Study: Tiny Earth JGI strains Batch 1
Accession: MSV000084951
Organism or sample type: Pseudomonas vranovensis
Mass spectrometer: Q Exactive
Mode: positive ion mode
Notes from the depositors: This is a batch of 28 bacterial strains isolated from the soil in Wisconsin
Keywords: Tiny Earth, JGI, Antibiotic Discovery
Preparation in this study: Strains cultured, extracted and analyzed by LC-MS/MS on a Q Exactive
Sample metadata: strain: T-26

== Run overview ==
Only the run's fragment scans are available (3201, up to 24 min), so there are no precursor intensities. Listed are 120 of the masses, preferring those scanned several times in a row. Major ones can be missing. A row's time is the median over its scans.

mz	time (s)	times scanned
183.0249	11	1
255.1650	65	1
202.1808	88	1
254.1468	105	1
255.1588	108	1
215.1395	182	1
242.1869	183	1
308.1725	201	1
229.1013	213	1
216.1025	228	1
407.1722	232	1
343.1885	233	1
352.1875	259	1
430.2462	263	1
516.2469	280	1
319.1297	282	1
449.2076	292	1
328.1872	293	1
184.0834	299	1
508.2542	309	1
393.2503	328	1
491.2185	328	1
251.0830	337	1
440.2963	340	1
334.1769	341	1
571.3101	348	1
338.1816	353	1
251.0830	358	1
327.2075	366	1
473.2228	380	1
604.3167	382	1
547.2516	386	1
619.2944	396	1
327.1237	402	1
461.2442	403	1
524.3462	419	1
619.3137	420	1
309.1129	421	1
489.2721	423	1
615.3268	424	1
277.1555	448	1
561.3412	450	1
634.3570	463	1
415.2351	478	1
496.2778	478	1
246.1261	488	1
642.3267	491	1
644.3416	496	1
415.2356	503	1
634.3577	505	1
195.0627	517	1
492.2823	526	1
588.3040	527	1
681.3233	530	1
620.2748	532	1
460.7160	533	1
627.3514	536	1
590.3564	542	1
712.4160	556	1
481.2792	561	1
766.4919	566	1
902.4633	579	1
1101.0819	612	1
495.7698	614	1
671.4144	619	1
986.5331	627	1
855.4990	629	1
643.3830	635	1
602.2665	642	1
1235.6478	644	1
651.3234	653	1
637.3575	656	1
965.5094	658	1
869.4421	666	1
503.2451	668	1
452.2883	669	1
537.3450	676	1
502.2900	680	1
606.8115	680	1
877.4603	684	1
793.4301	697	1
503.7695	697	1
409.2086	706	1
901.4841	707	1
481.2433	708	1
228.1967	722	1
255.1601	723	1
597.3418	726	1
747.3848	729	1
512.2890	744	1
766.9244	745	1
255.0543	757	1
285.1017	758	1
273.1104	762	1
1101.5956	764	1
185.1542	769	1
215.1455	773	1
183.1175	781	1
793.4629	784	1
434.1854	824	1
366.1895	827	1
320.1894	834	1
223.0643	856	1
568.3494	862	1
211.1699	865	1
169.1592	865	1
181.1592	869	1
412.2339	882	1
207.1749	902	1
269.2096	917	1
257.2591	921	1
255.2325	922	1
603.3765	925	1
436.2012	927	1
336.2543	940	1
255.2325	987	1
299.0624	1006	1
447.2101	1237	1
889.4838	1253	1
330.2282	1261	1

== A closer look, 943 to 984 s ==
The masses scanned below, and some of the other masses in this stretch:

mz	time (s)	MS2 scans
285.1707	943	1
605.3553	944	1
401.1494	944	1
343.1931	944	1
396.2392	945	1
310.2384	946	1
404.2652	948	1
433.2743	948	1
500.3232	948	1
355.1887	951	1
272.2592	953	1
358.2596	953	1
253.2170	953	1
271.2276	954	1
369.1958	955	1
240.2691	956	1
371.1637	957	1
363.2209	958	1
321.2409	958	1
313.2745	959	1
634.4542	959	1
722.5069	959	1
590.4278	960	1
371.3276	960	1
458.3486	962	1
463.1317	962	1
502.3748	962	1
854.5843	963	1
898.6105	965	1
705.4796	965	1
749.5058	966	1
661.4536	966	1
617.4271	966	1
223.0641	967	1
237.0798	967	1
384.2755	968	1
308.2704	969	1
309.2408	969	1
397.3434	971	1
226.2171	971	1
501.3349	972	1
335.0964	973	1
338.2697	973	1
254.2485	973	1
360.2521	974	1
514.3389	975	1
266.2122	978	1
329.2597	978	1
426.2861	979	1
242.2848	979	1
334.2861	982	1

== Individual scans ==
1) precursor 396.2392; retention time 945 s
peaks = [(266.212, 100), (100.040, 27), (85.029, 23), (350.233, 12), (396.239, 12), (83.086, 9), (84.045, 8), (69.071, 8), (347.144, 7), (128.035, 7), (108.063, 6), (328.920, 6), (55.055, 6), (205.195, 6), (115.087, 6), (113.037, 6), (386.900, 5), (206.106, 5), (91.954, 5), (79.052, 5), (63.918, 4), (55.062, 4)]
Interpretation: Best ion formula, uncertain: C21H34NO6+.
Assigned peaks: 396.239: C21H34NO6+ (precursor); 350.233: C20H32NO4+ loss of CH2O2; 266.212: C16H28NO2+; 205.195: C15H25+; 128.035: C5H6NO3+; 100.040: C4H6NO2+; 85.029: C4H5O2+; 84.045: C4H6NO+; 83.086: C6H11+; 69.071: C5H9+; 55.055: C4H7+

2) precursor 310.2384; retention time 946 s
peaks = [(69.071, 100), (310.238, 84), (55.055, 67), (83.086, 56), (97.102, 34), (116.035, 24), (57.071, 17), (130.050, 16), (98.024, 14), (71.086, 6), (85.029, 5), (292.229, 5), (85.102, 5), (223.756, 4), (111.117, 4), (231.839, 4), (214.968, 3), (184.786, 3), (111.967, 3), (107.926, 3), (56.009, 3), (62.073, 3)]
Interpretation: Ion formula C18H32NO3+; adduct and structure open.
Assigned peaks: 310.238: C18H32NO3+ (precursor); 292.229: C18H30NO2+ loss of H2O; 130.050: C5H8NO3+; 116.035: C4H6NO3+; 111.117: C8H15+; 98.024: C4H4NO2+; 97.102: C7H13+; 85.102: C6H13+; 85.029: C4H5O2+; 83.086: C6H11+; 71.086: C5H11+; 69.071: C5H9+; 57.071: C4H9+; 55.055: C4H7+

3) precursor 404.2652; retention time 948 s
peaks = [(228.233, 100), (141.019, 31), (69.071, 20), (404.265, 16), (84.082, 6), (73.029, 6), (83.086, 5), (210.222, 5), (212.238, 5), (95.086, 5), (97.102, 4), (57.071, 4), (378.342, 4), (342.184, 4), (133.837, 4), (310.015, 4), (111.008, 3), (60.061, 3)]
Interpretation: Precursor loses C6H8O6 to 228.233. Small ions: 141.019 C6H5O4+.

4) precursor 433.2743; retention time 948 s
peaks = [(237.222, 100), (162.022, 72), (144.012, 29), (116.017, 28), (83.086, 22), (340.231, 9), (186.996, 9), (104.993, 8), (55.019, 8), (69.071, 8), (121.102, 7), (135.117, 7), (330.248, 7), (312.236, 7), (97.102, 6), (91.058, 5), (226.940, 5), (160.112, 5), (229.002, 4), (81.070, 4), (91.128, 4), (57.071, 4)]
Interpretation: Best ion formula, uncertain: C21H41N2O5S+.
Possible structures for C21H40N2O5S [M+H]+ (probability): CCCCCCCCCCCCCC(O)CC(=O)NC(CS)C(=O)NCC(=O)O (in silico), p=0.18; not listed, p=0.82
Assigned peaks: 330.248: C18H36NO2S+; 312.236: C18H34NOS+; 237.222: C16H29O+; 162.022: C5H8NO3S+; 160.112: C11H14N+; 144.012: C5H6NO2S+; 135.117: C10H15+; 121.102: C9H13+; 116.017: C4H6NOS+; 97.102: C7H13+; 91.058: C4H11S+; 83.086: C6H11+; 81.070: C6H9+; 69.071: C5H9+; 57.071: C4H9+; 55.019: C3H3O+

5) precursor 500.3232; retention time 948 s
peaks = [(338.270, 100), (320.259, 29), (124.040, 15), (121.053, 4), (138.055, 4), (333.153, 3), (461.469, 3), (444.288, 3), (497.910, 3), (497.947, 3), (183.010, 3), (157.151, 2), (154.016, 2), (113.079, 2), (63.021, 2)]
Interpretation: Likely formula C26H45NO8 ([M+H]+, ion C26H46NO8+). Class: Fatty Acyls.
Assigned peaks: 338.270: C20H36NO3+; 320.259: C20H34NO2+; 124.040: C6H6NO2+

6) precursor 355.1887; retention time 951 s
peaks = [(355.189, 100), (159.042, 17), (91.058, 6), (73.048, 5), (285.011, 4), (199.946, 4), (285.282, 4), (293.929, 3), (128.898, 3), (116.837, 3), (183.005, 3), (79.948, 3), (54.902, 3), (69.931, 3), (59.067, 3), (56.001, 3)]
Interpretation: Best ion formula, uncertain: C20H28NaO4+.

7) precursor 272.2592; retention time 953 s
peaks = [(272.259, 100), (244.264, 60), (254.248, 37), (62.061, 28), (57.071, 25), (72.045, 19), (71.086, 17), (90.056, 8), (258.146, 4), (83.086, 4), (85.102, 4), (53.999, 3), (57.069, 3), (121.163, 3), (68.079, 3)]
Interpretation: Fragments are those of a N-acylethanolamine. Mass fits NAE 14:0, C16H33NO2, as [M+H]+.
Assigned peaks: 272.259: C16H34NO2+ (precursor); 254.248: C16H32NO+ loss of H2O; 244.264: C15H34NO+ loss of CO; 90.056: C3H8NO2+; 85.102: C6H13+; 83.086: C6H11+; 72.045: C3H6NO+; 71.086: C5H11+; 62.061: C2H8NO+; 57.071: C4H9+

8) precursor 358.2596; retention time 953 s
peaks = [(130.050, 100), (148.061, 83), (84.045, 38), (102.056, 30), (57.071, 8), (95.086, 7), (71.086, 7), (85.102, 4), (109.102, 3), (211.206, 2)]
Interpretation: Level 2: C19H35NO5 | [M+H]+ | CCCCCCCCCCCCCC(=O)NC(CCC(=O)O)C(=O)O Branching and double-bond position are not determined by this spectrum.
Assigned peaks: 211.206: C14H27O+; 148.061: C5H10NO4+; 130.050: C5H8NO3+; 109.102: C8H13+; 102.056: C4H8NO2+; 95.086: C7H11+; 85.102: C6H13+; 84.045: C4H6NO+

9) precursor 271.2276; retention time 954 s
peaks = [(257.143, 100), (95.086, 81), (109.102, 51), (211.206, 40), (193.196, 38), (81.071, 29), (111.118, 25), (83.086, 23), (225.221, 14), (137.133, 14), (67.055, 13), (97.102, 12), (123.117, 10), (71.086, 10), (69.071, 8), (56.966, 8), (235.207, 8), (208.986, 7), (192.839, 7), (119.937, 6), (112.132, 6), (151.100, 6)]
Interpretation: Likely formula C16H30O3 ([M+H]+, ion C16H31O3+).
Assigned peaks: 235.207: C16H27O+ loss of 2 H2O; 225.221: C15H29O+ loss of CH2O2; 211.206: C14H27O+ loss of C2H4O2; 193.196: C14H25+ loss of C2H6O3; 137.133: C10H17+; 123.117: C9H15+; 111.118: C8H15+; 109.102: C8H13+; 97.102: C7H13+; 95.086: C7H11+; 83.086: C6H11+; 81.071: C6H9+; 71.086: C5H11+; 69.071: C5H9+; 67.055: C5H7+

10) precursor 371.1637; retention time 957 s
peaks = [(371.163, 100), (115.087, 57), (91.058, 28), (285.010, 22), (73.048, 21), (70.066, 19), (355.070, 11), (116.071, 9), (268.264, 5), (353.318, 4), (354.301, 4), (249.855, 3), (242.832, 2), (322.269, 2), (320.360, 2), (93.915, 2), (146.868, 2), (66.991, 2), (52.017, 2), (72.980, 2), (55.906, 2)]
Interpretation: Reads as metal adduct ion.

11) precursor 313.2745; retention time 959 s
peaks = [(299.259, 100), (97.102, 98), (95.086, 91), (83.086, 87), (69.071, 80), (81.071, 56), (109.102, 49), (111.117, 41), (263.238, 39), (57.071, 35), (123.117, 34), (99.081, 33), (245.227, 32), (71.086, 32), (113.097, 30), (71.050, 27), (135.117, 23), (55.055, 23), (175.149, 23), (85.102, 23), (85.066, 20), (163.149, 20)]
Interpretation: Ion formula C19H37O3+; adduct and structure open. Class: Fatty Acyls.
Assigned peaks: 299.259: C18H35O3+ loss of CH2; 263.238: C18H31O+; 245.227: C18H29+; 163.149: C12H19+; 135.117: C10H15+; 123.117: C9H15+; 113.097: C7H13O+; 111.117: C8H15+; 109.102: C8H13+; 99.081: C6H11O+; 97.102: C7H13+; 95.086: C7H11+; 85.102: C6H13+; 85.066: C5H9O+; 83.086: C6H11+; 81.071: C6H9+; 71.086: C5H11+; 71.050: C4H7O+; 69.071: C5H9+; 57.071: C4H9+; 55.055: C4H7+

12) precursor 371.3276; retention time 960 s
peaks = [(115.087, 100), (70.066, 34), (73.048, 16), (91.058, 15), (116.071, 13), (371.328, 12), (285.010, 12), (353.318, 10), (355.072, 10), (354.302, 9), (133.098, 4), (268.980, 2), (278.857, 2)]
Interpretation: Ion formula C21H43N2O3+; adduct and structure open. Class: Carboxylic acids and derivatives.
Assigned peaks: 371.328: C21H43N2O3+ (precursor); 354.302: C21H40NO3+ loss of NH3; 353.318: C21H41N2O2+ loss of H2O; 133.098: C5H13N2O2+; 116.071: C5H10NO2+; 115.087: C5H11N2O+; 70.066: C4H8N+

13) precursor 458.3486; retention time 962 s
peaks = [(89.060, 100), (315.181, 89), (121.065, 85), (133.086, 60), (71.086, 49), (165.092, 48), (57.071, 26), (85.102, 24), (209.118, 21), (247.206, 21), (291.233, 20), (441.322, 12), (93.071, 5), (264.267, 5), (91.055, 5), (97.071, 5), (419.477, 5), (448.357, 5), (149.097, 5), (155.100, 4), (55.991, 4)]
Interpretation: Ion formula C25H48NO6+; adduct and structure open.
Assigned peaks: 441.322: C25H45O6+ loss of NH3; 315.181: C16H27O6+; 247.206: C17H27O+; 209.118: C12H17O3+; 165.092: C10H13O2+; 149.097: C10H13O+; 121.065: C8H9O+; 93.071: C7H9+; 91.055: C7H7+; 85.102: C6H13+; 71.086: C5H11+; 57.071: C4H9+

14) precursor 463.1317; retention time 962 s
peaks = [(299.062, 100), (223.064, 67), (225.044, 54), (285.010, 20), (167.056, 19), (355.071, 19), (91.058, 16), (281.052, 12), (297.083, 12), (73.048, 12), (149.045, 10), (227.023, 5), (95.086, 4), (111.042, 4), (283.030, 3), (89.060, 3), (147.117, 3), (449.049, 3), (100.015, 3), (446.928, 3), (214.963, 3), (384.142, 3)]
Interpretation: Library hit: CC1CN(c2ccc(OC(F)(F)F)cc2)CC(C)N1S(=O)(=O)c1cccc2c1CC(C(=O)O)C2; C23H25F3N2O5S; [M+H-2H2O]+.
Assigned peaks: 355.071: C19H10F3N2O2+; 299.062: C16H13NO3S+•; 297.083: C20H10FN2+; 91.058: C4H11S+

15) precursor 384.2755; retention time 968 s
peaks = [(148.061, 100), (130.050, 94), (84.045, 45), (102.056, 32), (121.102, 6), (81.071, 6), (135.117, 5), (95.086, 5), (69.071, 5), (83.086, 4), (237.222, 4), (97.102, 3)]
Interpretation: [M+H]+ of FA 16:1 amide of glutamic acid, C21H37NO5; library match, given at the level the spectrum supports.
Assigned peaks: 237.222: C16H29O+; 148.061: C5H10NO4+; 135.117: C10H15+; 130.050: C5H8NO3+; 121.102: C9H13+; 102.056: C4H8NO2+; 97.102: C7H13+; 95.086: C7H11+; 84.045: C4H6NO+; 83.086: C6H11+; 81.071: C6H9+

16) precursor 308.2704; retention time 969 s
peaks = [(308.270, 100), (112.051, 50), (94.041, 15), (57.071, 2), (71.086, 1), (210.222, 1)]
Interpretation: Likely formula C18H33N3O ([M+H]+, ion C18H34N3O+).
Possible structures for C18H33N3O [M+H]+ (probability): CCCCCCCCCCCCCCn1ccnc1C=NO (in silico), p=0.15; not listed, p=0.85
Assigned peaks: 308.270: C18H34N3O+ (precursor); 112.051: C4H6N3O+; 94.041: C4H4N3+

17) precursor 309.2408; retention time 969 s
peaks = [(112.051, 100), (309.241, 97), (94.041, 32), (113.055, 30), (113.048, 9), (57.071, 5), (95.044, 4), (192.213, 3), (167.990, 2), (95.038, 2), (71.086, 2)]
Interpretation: Small ions: 112.051 C4H6N3O+, 94.041 C4H4N3+.

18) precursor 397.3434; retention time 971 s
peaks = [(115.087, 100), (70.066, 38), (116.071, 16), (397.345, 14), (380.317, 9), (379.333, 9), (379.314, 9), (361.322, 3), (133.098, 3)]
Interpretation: Likely formula C23H44N2O3 ([M+H]+, ion C23H45N2O3+). Class: Carboxylic acids and derivatives.
Assigned peaks: 397.345: C23H45N2O3+ (precursor); 380.317: C23H42NO3+ loss of NH3; 379.333: C23H43N2O2+ loss of H2O; 116.071: C5H10NO2+; 115.087: C5H11N2O+; 70.066: C4H8N+

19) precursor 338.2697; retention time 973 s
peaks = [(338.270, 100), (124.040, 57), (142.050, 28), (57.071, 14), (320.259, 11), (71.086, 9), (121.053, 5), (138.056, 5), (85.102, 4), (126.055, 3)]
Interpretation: Likely formula C20H35NO3 ([M+H]+, ion C20H36NO3+).
Assigned peaks: 338.270: C20H36NO3+ (precursor); 320.259: C20H34NO2+ loss of H2O; 142.050: C6H8NO3+; 138.056: C7H8NO2+; 126.055: C6H8NO2+; 124.040: C6H6NO2+; 85.102: C6H13+; 71.086: C5H11+; 57.071: C4H9+

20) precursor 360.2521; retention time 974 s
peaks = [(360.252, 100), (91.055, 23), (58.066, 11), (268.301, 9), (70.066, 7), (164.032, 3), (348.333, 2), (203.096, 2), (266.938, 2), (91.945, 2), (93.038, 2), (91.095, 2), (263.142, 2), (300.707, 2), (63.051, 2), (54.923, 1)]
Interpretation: Elutes with scan 19, and together they fit one molecule, C20H35NO3, as [M+H]+ there and [M+Na]+ here. The ion is then C20H35NNaO3+.
Assigned peaks: 360.252: C20H35NNaO3+ (precursor); 164.032: C6H7NNaO3+; 91.055: C7H7+; 70.066: C4H8N+; 58.066: C3H8N+

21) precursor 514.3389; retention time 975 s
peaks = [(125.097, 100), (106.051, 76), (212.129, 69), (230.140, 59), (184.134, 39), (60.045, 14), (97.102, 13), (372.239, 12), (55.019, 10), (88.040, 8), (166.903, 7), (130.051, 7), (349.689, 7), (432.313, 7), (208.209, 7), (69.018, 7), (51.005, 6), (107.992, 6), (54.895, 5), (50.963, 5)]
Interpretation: Likely formula C27H47NO8 ([M+H]+, ion C27H48NO8+). Class: Carboxylic acids and derivatives.
Assigned peaks: 432.313: C26H42NO4+; 372.239: C19H34NO6+; 230.140: C11H20NO4+; 212.129: C11H18NO3+; 184.134: C10H18NO2+; 130.051: C5H8NO3+; 125.097: C8H13O+; 106.051: C3H8NO3+; 97.102: C7H13+; 88.040: C3H6NO2+; 60.045: C2H6NO+; 55.019: C3H3O+

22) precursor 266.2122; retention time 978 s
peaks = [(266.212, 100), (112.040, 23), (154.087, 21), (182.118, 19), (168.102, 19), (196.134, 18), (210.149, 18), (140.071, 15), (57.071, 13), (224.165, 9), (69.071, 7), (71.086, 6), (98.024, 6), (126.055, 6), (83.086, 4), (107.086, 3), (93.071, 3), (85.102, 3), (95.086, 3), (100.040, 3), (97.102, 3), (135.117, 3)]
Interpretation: Ion formula C16H28NO2+; adduct and structure open.
Assigned peaks: 266.212: C16H28NO2+ (precursor); 224.165: C13H22NO2+ loss of C3H6; 210.149: C12H20NO2+ loss of C4H8; 196.134: C11H18NO2+ loss of C5H10; 182.118: C10H16NO2+ loss of C6H12; 168.102: C9H14NO2+ loss of C7H14; 154.087: C8H12NO2+; 140.071: C7H10NO2+; 135.117: C10H15+; 126.055: C6H8NO2+; 112.040: C5H6NO2+; 107.086: C8H11+; 100.040: C4H6NO2+; 98.024: C4H4NO2+; 97.102: C7H13+; 95.086: C7H11+; 93.071: C7H9+; 85.102: C6H13+; 83.086: C6H11+; 71.086: C5H11+; 69.071: C5H9+; 57.071: C4H9+

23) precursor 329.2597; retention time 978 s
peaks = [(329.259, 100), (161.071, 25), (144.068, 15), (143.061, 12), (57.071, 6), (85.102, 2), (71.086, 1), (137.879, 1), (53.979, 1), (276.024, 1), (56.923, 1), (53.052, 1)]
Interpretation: Best ion formula, uncertain: C21H33N2O+.
Assigned peaks: 329.259: C21H33N2O+ (precursor); 161.071: C9H9N2O+; 144.068: C9H8N2+•; 143.061: C9H7N2+; 85.102: C6H13+; 71.086: C5H11+; 57.071: C4H9+

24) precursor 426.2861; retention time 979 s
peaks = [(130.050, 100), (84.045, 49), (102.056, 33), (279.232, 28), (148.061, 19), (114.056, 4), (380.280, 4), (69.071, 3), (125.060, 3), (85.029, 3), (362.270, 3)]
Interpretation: Likely formula C23H39NO6 ([M+H]+, ion C23H40NO6+).
Assigned peaks: 279.232: C18H31O2+; 148.061: C5H10NO4+; 130.050: C5H8NO3+; 114.056: C5H8NO2+; 102.056: C4H8NO2+; 84.045: C4H6NO+

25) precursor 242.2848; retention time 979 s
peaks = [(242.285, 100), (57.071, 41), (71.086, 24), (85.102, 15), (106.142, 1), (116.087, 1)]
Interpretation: Ion formula C16H36N+; adduct and structure open. Class: Organonitrogen compounds.
Assigned peaks: 242.285: C16H36N+ (precursor); 85.102: C6H13+; 71.086: C5H11+; 57.071: C4H9+

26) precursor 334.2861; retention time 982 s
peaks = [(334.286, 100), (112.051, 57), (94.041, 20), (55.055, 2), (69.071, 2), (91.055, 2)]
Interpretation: Ranked ion formulas (unconfirmed): C20H36N3O+ 0.84. The first would be C20H35N3O as [M+H]+. Assuming C20H36N3O+: fragment formulas: 112.051 C4H6N3O+, 94.041 C4H4N3+.

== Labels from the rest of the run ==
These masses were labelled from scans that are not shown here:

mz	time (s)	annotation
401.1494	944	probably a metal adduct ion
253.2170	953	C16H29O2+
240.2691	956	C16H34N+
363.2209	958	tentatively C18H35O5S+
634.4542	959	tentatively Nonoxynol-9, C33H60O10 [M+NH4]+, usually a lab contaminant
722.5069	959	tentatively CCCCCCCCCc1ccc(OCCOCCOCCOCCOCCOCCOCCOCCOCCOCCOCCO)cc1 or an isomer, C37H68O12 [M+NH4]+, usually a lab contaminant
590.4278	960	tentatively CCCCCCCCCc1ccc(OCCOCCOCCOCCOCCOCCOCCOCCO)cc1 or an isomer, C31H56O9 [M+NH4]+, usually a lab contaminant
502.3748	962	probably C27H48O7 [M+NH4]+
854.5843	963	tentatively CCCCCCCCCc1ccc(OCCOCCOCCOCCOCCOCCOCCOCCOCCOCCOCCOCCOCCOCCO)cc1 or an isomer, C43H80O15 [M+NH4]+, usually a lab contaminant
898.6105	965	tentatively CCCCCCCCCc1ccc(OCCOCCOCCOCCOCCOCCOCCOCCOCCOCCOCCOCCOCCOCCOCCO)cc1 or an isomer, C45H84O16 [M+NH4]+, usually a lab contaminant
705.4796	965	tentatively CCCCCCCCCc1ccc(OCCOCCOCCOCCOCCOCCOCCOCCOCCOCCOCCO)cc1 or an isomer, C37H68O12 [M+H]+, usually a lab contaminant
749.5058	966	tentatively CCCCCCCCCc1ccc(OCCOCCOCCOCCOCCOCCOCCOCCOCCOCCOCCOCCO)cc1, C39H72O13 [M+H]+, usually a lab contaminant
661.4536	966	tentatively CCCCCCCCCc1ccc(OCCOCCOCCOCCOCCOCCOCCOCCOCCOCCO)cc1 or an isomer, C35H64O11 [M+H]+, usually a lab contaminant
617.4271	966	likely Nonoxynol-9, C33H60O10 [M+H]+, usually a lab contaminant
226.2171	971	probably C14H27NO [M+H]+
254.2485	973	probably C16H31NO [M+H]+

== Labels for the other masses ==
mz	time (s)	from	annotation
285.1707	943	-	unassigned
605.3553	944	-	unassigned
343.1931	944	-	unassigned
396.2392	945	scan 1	tentatively C21H34NO6+
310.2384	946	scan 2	C18H32NO3+
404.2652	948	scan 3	unassigned
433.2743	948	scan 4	tentatively C21H41N2O5S+
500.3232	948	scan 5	probably C26H45NO8 [M+H]+
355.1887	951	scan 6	tentatively C20H28NaO4+
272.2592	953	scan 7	NAE 14:0, C16H33NO2 [M+H]+
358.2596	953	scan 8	putatively CCCCCCCCCCCCCC(=O)NC(CCC(=O)O)C(=O)O or an isomer, C19H35NO5 [M+H]+
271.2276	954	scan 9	probably C16H30O3 [M+H]+
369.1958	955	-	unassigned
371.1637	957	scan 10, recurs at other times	probably a metal adduct ion (perhaps background, or a peak's tail)
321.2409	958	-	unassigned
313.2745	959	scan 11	C19H37O3+
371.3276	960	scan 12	C21H43N2O3+
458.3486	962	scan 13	C25H48NO6+
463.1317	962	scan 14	putatively CC1CN(c2ccc(OC(F)(F)F)cc2)CC(C)N1S(=O)(=O)c1cccc2c1CC(C(=O)O)C2, C23H25F3N2O5S [M+H-2H2O]+
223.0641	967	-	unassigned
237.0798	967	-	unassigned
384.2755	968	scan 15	putatively FA 16:1 amide of glutamic acid, C21H37NO5 [M+H]+
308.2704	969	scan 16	probably C18H33N3O [M+H]+
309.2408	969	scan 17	unassigned
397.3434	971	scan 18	probably C23H44N2O3 [M+H]+
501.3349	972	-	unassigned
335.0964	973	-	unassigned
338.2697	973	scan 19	probably C20H35NO3 [M+H]+
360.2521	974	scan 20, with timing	probably [M+Na]+ of the molecule that gives 338.2697 (C20H35NO3)
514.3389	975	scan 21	probably C27H47NO8 [M+H]+
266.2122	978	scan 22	C16H28NO2+
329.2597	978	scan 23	tentatively C21H33N2O+
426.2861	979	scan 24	probably C23H39NO6 [M+H]+
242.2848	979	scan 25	C16H36N+
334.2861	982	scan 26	unassigned

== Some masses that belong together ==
- At 973 s, 2 masses probably come from one molecule, C20H35NO3: 338.2697 [M+H]+ and 360.2521 [M+Na]+.